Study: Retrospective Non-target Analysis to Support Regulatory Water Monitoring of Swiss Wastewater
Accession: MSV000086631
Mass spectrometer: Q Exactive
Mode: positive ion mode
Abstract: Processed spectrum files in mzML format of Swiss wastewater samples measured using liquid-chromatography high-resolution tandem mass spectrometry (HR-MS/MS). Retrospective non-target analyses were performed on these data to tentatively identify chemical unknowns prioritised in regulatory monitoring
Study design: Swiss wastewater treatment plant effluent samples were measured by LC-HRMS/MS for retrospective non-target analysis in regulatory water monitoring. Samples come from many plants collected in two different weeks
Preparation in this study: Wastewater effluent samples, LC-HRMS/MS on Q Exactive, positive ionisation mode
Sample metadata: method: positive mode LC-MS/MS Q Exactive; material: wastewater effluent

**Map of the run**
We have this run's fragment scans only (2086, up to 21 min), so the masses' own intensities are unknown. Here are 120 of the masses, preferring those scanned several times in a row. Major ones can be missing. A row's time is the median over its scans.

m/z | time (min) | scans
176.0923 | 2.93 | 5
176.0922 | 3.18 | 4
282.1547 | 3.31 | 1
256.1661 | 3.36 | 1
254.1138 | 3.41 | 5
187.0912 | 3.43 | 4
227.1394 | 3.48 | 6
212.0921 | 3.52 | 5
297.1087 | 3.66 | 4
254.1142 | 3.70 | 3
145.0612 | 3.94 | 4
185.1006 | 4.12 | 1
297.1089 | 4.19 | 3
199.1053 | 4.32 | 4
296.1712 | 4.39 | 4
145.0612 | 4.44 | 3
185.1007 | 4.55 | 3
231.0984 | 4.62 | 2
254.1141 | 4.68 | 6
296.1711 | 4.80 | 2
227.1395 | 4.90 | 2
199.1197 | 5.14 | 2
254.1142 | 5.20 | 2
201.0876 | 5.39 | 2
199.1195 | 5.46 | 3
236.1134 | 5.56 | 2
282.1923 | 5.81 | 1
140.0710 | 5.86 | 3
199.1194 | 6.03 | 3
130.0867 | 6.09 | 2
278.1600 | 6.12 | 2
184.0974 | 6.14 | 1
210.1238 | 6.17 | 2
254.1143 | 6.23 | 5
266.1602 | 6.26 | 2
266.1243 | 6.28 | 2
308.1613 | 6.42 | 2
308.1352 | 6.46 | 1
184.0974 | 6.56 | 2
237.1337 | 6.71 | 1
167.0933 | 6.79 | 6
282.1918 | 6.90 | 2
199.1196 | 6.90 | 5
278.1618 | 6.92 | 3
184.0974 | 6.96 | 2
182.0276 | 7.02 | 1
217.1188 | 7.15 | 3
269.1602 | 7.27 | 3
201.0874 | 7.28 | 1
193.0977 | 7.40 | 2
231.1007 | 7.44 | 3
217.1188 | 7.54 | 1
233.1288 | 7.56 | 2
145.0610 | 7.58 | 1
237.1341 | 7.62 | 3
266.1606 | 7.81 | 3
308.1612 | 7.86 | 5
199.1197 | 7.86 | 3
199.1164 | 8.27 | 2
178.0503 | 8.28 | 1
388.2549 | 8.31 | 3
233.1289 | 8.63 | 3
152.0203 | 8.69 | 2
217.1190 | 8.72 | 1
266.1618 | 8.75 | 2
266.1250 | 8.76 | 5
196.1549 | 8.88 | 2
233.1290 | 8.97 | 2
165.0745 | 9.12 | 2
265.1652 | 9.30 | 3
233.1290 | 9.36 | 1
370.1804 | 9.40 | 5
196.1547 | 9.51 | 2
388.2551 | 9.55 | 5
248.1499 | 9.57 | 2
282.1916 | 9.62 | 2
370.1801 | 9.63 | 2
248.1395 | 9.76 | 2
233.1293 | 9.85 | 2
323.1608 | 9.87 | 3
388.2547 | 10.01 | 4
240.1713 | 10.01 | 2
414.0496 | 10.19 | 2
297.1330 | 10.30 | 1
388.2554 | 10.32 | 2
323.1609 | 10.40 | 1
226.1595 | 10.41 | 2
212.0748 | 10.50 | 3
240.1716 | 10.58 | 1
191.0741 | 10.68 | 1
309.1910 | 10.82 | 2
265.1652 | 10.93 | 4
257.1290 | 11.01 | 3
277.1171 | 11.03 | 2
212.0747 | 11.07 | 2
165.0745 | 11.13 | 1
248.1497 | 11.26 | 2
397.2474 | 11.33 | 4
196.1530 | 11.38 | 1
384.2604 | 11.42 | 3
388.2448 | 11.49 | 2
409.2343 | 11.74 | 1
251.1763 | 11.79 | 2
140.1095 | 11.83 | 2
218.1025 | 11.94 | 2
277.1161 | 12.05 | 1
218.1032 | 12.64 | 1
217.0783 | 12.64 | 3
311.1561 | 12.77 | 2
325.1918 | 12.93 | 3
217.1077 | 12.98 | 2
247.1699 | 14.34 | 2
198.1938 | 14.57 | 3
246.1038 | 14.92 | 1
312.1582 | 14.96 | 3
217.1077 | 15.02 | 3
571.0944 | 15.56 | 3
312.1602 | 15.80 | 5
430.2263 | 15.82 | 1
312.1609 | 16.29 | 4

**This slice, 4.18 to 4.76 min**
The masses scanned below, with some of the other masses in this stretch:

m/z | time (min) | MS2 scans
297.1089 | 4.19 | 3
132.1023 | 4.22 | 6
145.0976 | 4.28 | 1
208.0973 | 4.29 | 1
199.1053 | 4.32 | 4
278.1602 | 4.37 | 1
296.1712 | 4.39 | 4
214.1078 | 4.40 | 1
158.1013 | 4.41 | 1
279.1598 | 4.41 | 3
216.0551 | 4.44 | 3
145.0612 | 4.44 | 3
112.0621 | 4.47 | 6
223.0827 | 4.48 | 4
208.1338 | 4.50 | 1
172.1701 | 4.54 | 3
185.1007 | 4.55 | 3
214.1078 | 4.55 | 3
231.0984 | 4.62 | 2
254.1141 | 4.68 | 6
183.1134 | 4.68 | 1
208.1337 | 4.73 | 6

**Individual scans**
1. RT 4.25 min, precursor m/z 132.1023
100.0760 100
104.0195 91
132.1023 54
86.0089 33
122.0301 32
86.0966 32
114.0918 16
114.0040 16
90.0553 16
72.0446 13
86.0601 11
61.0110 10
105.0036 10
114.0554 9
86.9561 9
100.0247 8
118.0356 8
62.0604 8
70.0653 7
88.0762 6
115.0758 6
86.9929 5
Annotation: Ion C6H14NO2+, likely [M+H]+ of C6H13NO2; structure open.
Annotated peaks:
  m/z 132.1023 C6H14NO2+ precursor
  m/z 115.0758 C6H11O2+ (NH3 lost)
  m/z 114.0918 C6H12NO+ (H2O lost)
  m/z 100.0760 C5H10NO+ (CH4O lost)
  m/z 90.0553 C3H8NO2+ (C3H6 lost)
  m/z 88.0762 C4H10NO+ (C2H4O lost)
  m/z 86.0966 C5H12N+ (CH2O2 lost)
  m/z 86.0601 C4H8NO+ (C2H6O lost)
  m/z 72.0446 C3H6NO+ (C3H8O lost)
  m/z 70.0653 C4H8N+ (C2H6O2 lost)
  m/z 62.0604 C2H8NO+ (C4H6O lost)

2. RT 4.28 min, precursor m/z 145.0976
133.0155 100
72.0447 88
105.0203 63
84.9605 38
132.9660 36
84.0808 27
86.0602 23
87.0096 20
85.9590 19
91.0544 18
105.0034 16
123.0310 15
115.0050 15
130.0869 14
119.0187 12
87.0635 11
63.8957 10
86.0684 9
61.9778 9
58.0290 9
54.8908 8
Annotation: Ion C6H13N2O2+, likely [M+H]+ of C6H12N2O2; structure open. Some main peaks are unassigned, so the spectrum may be mixed.

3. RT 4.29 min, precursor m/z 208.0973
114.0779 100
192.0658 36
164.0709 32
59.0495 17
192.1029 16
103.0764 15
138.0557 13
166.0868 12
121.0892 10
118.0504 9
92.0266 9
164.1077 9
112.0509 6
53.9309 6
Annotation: Ion formula probably C11H14NO3+.
Annotated peaks:
  m/z 192.0658 C10H10NO3+ (CH4 lost)
  m/z 166.0868 C9H12NO2+ (C2H2O lost)
  m/z 164.1077 C10H14NO+ (CO2 lost)
  m/z 164.0709 C9H10NO2+ (C2H4O lost)
  m/z 138.0557 C7H8NO2+ (C4H6O lost)
  m/z 121.0892 C8H11N+•
  m/z 118.0504 C4H8NO3+ (C7H6 lost)
  m/z 103.0764 C5H11O2+
  m/z 59.0495 C3H7O+

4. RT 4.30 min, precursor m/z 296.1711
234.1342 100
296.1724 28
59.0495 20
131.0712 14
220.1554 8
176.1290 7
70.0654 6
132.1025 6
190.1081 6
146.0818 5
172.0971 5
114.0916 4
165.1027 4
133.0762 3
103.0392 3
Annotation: Ion C12H26NO7+, likely [M+H]+ of C12H25NO7; structure open. Likely class: Carboxylic acids and derivatives.
Candidates for C12H25NO7 [M+H]+, with the chance of each:
  O=C(O)COCCN(CCOCCO)CCOCCO (in silico) (0.17)
  not listed (0.83)
Annotated peaks:
  m/z 296.1724 C12H26NO7+ precursor
  m/z 234.1342 C10H20NO5+ (C2H6O2 lost)
  m/z 220.1554 C10H22NO4+ (C2H4O3 lost)
  m/z 190.1081 C8H16NO4+
  m/z 176.1290 C8H18NO3+
  m/z 146.0818 C6H12NO3+
  m/z 132.1025 C6H14NO2+
  m/z 131.0712 C6H11O3+
  m/z 70.0654 C4H8N+
  m/z 59.0495 C3H7O+

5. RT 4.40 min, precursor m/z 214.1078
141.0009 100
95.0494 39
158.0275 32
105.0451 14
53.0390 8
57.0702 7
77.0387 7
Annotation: Ion formula probably C10H16NO4+. This spectrum alone may not be enough to confirm it. Some main peaks are unassigned, so the spectrum may be mixed.

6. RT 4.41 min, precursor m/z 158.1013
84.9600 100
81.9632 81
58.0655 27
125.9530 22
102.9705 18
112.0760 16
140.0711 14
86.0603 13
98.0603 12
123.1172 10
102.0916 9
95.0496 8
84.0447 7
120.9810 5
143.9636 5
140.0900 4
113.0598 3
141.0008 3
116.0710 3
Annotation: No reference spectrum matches. Formula: undetermined. Fragments with one fitting formula: 58.0655 C3H8N+.

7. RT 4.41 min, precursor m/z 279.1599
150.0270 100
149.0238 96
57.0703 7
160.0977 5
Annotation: Ion C16H23O4+, likely [M+H]+ of C16H22O4; structure open. Some main peaks are unassigned, so the spectrum may be mixed.

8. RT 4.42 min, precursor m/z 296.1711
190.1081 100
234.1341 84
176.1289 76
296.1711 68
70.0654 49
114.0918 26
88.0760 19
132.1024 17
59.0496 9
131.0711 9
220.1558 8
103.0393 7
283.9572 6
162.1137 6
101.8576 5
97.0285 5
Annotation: Composition C12H26NO7+; not identified further. Likely class: Carboxylic acids and derivatives. A better scan would help confirm this.
Annotated peaks:
  m/z 296.1711 C12H26NO7+ precursor
  m/z 234.1341 C10H20NO5+ (C2H6O2 lost)
  m/z 220.1558 C10H22NO4+ (C2H4O3 lost)
  m/z 190.1081 C8H16NO4+
  m/z 176.1289 C8H18NO3+
  m/z 162.1137 C7H16NO3+
  m/z 132.1024 C6H14NO2+
  m/z 131.0711 C6H11O3+
  m/z 114.0918 C6H12NO+
  m/z 103.0393 C4H7O3+
  m/z 97.0285 C5H5O2+
  m/z 88.0760 C4H10NO+
  m/z 70.0654 C4H8N+
  m/z 59.0496 C3H7O+

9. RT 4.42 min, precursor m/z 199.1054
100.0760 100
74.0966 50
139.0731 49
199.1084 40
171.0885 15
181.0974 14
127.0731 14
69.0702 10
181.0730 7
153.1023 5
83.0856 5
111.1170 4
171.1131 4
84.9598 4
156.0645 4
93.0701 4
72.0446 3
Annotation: Ion C9H15N2O3+, likely [M+H]+ of C9H14N2O3; structure open.
Annotated peaks:
  m/z 199.1084 C9H15N2O3+ precursor
  m/z 181.0974 C9H13N2O2+ (H2O lost)
  m/z 171.1131 C8H15N2O2+ (CO lost)
  m/z 153.1023 C8H13N2O+ (CH2O2 lost)
  m/z 111.1170 C8H15+ (CN2O3 lost)
  m/z 100.0760 C5H10NO+ (C4H5NO2 lost)
  m/z 83.0856 C6H11+
  m/z 74.0966 C4H12N+
  m/z 69.0702 C5H9+

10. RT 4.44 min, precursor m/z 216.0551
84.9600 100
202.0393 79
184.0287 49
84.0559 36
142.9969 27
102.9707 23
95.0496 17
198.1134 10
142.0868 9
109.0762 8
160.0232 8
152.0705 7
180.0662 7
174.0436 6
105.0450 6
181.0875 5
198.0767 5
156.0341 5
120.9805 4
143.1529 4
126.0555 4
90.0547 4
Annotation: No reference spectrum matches. Formula: undetermined. Losses from the precursor: CH4O to 184.0287. Fragments with one fitting formula: 142.0868 C7H12NO2+, 109.0762 C6H9N2+, 105.0450 C6H5N2+, 95.0496 C6H7O+, 84.0559 C3H6N3+.

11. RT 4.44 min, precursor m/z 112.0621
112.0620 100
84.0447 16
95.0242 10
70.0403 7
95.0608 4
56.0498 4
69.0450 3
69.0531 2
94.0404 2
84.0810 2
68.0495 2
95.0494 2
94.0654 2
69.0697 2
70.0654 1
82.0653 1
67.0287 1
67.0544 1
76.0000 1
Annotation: Composition C3H6N5+; not identified further.

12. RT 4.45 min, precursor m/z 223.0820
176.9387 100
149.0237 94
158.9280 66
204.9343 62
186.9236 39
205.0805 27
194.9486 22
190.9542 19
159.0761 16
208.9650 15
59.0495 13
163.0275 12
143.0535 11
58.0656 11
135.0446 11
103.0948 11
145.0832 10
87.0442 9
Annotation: Reads as inorganic or metal-containing ion.

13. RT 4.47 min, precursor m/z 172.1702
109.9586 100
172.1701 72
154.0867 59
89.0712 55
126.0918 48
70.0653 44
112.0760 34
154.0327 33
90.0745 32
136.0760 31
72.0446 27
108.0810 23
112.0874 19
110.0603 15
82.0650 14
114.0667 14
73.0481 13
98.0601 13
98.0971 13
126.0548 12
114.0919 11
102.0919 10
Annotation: Ion formula probably C10H22NO+.

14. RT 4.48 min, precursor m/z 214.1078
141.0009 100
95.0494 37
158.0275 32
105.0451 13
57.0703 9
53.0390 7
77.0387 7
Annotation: Ion formula probably C10H16NO4+. This spectrum alone may not be enough to confirm it. Some main peaks are unassigned, so the spectrum may be mixed.

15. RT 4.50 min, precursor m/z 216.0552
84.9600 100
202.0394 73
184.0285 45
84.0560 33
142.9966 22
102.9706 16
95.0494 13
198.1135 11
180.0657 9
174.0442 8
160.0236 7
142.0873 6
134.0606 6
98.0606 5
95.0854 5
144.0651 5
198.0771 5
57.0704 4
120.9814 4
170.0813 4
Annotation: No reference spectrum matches. Formula: undetermined. Losses from the precursor: CH4O to 184.0285. Fragments with one fitting formula: 98.0606 C5H8NO+, 95.0494 C6H7O+, 84.0560 C3H6N3+.

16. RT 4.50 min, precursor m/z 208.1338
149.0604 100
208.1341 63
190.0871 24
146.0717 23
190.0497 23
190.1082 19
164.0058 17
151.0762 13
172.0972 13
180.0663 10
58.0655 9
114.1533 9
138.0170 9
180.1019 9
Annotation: Composition C12H18NO2+; not identified further. A better scan would help confirm this.

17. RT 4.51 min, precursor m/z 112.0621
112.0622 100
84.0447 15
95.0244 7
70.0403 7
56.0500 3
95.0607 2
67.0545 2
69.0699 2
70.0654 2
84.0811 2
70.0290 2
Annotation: Composition C3H6N5+; not identified further.

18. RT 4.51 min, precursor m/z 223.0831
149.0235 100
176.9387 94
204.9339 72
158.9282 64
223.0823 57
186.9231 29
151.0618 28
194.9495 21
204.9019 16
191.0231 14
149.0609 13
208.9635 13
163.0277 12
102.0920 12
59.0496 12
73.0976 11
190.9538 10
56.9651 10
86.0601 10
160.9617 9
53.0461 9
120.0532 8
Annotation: Reads as inorganic or metal-containing ion.

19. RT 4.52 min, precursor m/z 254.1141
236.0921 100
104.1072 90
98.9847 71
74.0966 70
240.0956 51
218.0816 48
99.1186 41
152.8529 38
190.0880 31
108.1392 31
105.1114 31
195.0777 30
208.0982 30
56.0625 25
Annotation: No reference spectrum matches. Formula: undetermined. Fragments with one fitting formula: 104.1072 C5H14NO+, 74.0966 C4H12N+.

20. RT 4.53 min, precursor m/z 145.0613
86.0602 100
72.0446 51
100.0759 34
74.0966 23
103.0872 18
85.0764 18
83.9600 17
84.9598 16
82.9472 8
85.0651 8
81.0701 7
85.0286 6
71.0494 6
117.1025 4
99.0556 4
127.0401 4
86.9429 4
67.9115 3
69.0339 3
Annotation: Ion formula probably C5H9N2O3+.
Annotated peaks:
  m/z 99.0556 C4H7N2O+ (CH2O2 lost)
  m/z 86.0602 C4H8NO+ (CHNO2 lost)
  m/z 85.0286 C4H5O2+ (CH4N2O lost)
  m/z 72.0446 C3H6NO+ (C2H3NO2 lost)
  m/z 71.0494 C4H7O+ (CH2N2O2 lost)

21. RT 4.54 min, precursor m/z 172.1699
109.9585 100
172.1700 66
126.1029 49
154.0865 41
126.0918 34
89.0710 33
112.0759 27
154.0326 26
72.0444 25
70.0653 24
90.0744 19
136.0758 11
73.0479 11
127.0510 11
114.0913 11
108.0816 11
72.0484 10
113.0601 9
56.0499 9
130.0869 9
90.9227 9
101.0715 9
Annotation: Ion formula probably C10H22NO+.

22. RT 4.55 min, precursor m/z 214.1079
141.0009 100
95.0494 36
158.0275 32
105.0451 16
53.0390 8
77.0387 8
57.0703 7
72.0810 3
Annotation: Ion formula probably C10H16NO4+. This spectrum alone may not be enough to confirm it. Some main peaks are unassigned, so the spectrum may be mixed.

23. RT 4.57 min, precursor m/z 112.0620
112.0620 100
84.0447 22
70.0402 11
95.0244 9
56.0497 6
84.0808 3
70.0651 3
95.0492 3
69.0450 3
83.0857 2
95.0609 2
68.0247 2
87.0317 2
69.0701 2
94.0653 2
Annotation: Composition C3H6N5+; not identified further.

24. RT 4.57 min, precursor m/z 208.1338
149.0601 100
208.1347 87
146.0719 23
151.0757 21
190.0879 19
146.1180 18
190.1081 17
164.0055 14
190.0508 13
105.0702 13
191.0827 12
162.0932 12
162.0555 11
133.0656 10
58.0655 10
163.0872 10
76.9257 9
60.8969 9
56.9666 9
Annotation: Composition C12H18NO2+; not identified further.

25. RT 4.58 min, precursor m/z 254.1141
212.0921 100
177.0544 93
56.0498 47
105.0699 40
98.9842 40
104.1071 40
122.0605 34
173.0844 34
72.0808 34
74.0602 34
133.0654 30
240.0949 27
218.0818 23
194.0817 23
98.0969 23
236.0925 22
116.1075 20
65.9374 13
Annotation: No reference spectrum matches. Candidate ion formulas, none certain: C11H16N3O4+, score 0.89. Top candidate: [M+H]+ of C11H15N3O4. Under C11H16N3O4+: assigned ions: 212.0921 C10H14NO4+, 194.0817 C10H12NO3+, 177.0544 C10H9O3+, 133.0654 C9H9O+, 122.0605 C7H8NO+, 105.0699 C8H9+, 98.0969 C6H12N+, 74.0602 C3H8NO+, 72.0808 C4H10N+, 56.0498 C3H6N+.

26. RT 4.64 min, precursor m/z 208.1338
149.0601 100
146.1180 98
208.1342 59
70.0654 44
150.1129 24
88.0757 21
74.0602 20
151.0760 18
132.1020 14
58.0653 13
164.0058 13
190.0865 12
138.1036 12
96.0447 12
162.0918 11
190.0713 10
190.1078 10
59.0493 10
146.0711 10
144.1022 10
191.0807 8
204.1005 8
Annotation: Composition C12H18NO2+; not identified further.
Annotated peaks:
  m/z 208.1342 C12H18NO2+ precursor
  m/z 162.0918 C10H12NO+ (C2H6O lost)
  m/z 151.0760 C9H11O2+ (C3H7N lost)
  m/z 149.0601 C9H9O2+ (C3H9N lost)
  m/z 144.1022 C7H14NO2+ (C5H4 lost)
  m/z 132.1020 C6H14NO2+ (C6H4 lost)
  m/z 96.0447 C5H6NO+
  m/z 88.0757 C4H10NO+
  m/z 74.0602 C3H8NO+
  m/z 70.0654 C4H8N+
  m/z 59.0493 C3H7O+
  m/z 58.0653 C3H8N+

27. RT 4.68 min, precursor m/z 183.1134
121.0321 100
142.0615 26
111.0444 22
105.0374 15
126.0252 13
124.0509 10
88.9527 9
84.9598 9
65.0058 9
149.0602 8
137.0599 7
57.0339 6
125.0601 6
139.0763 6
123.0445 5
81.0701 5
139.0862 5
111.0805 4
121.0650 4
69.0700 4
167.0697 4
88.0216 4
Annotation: Ion formula probably C9H15N2O2+. Some main peaks are unassigned, so the spectrum may be mixed.

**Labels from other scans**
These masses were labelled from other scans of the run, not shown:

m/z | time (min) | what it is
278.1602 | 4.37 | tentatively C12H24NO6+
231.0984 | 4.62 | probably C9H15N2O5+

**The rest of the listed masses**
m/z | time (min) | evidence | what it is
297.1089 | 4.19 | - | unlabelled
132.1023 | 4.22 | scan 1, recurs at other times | probably C6H13NO2 [M+H]+ (perhaps background, or a peak's tail)
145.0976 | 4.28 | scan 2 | probably C6H12N2O2 [M+H]+ (the spectrum may be mixed)
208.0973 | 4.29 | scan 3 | tentatively C11H14NO3+
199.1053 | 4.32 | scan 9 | probably C9H14N2O3 [M+H]+
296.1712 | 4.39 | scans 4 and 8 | probably C12H25NO7 [M+H]+
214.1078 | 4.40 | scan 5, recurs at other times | tentatively C10H16NO4+ (the spectrum may be mixed) (perhaps background, or a peak's tail)
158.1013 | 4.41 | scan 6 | unlabelled
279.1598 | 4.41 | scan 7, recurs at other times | probably C16H22O4 [M+H]+ (the spectrum may be mixed) (perhaps background, or a peak's tail)
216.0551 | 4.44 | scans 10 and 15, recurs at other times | unlabelled (perhaps background, or a peak's tail)
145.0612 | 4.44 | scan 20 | tentatively C5H9N2O3+
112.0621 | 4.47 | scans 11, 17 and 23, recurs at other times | probably C3H6N5+ (perhaps background, or a peak's tail)
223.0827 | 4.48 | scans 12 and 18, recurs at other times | probably an inorganic or metal-containing ion (perhaps background, or a peak's tail)
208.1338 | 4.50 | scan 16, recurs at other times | probably C12H18NO2+ (perhaps background, or a peak's tail)
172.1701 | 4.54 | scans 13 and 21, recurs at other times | tentatively C10H22NO+ (perhaps background, or a peak's tail)
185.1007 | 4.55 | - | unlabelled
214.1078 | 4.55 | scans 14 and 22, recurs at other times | tentatively C10H16NO4+ (the spectrum may be mixed) (perhaps background, or a peak's tail)
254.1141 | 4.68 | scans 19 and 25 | unlabelled
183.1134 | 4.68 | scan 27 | tentatively C9H15N2O2+ (the spectrum may be mixed)
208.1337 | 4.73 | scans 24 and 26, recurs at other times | probably C12H18NO2+ (perhaps background, or a peak's tail)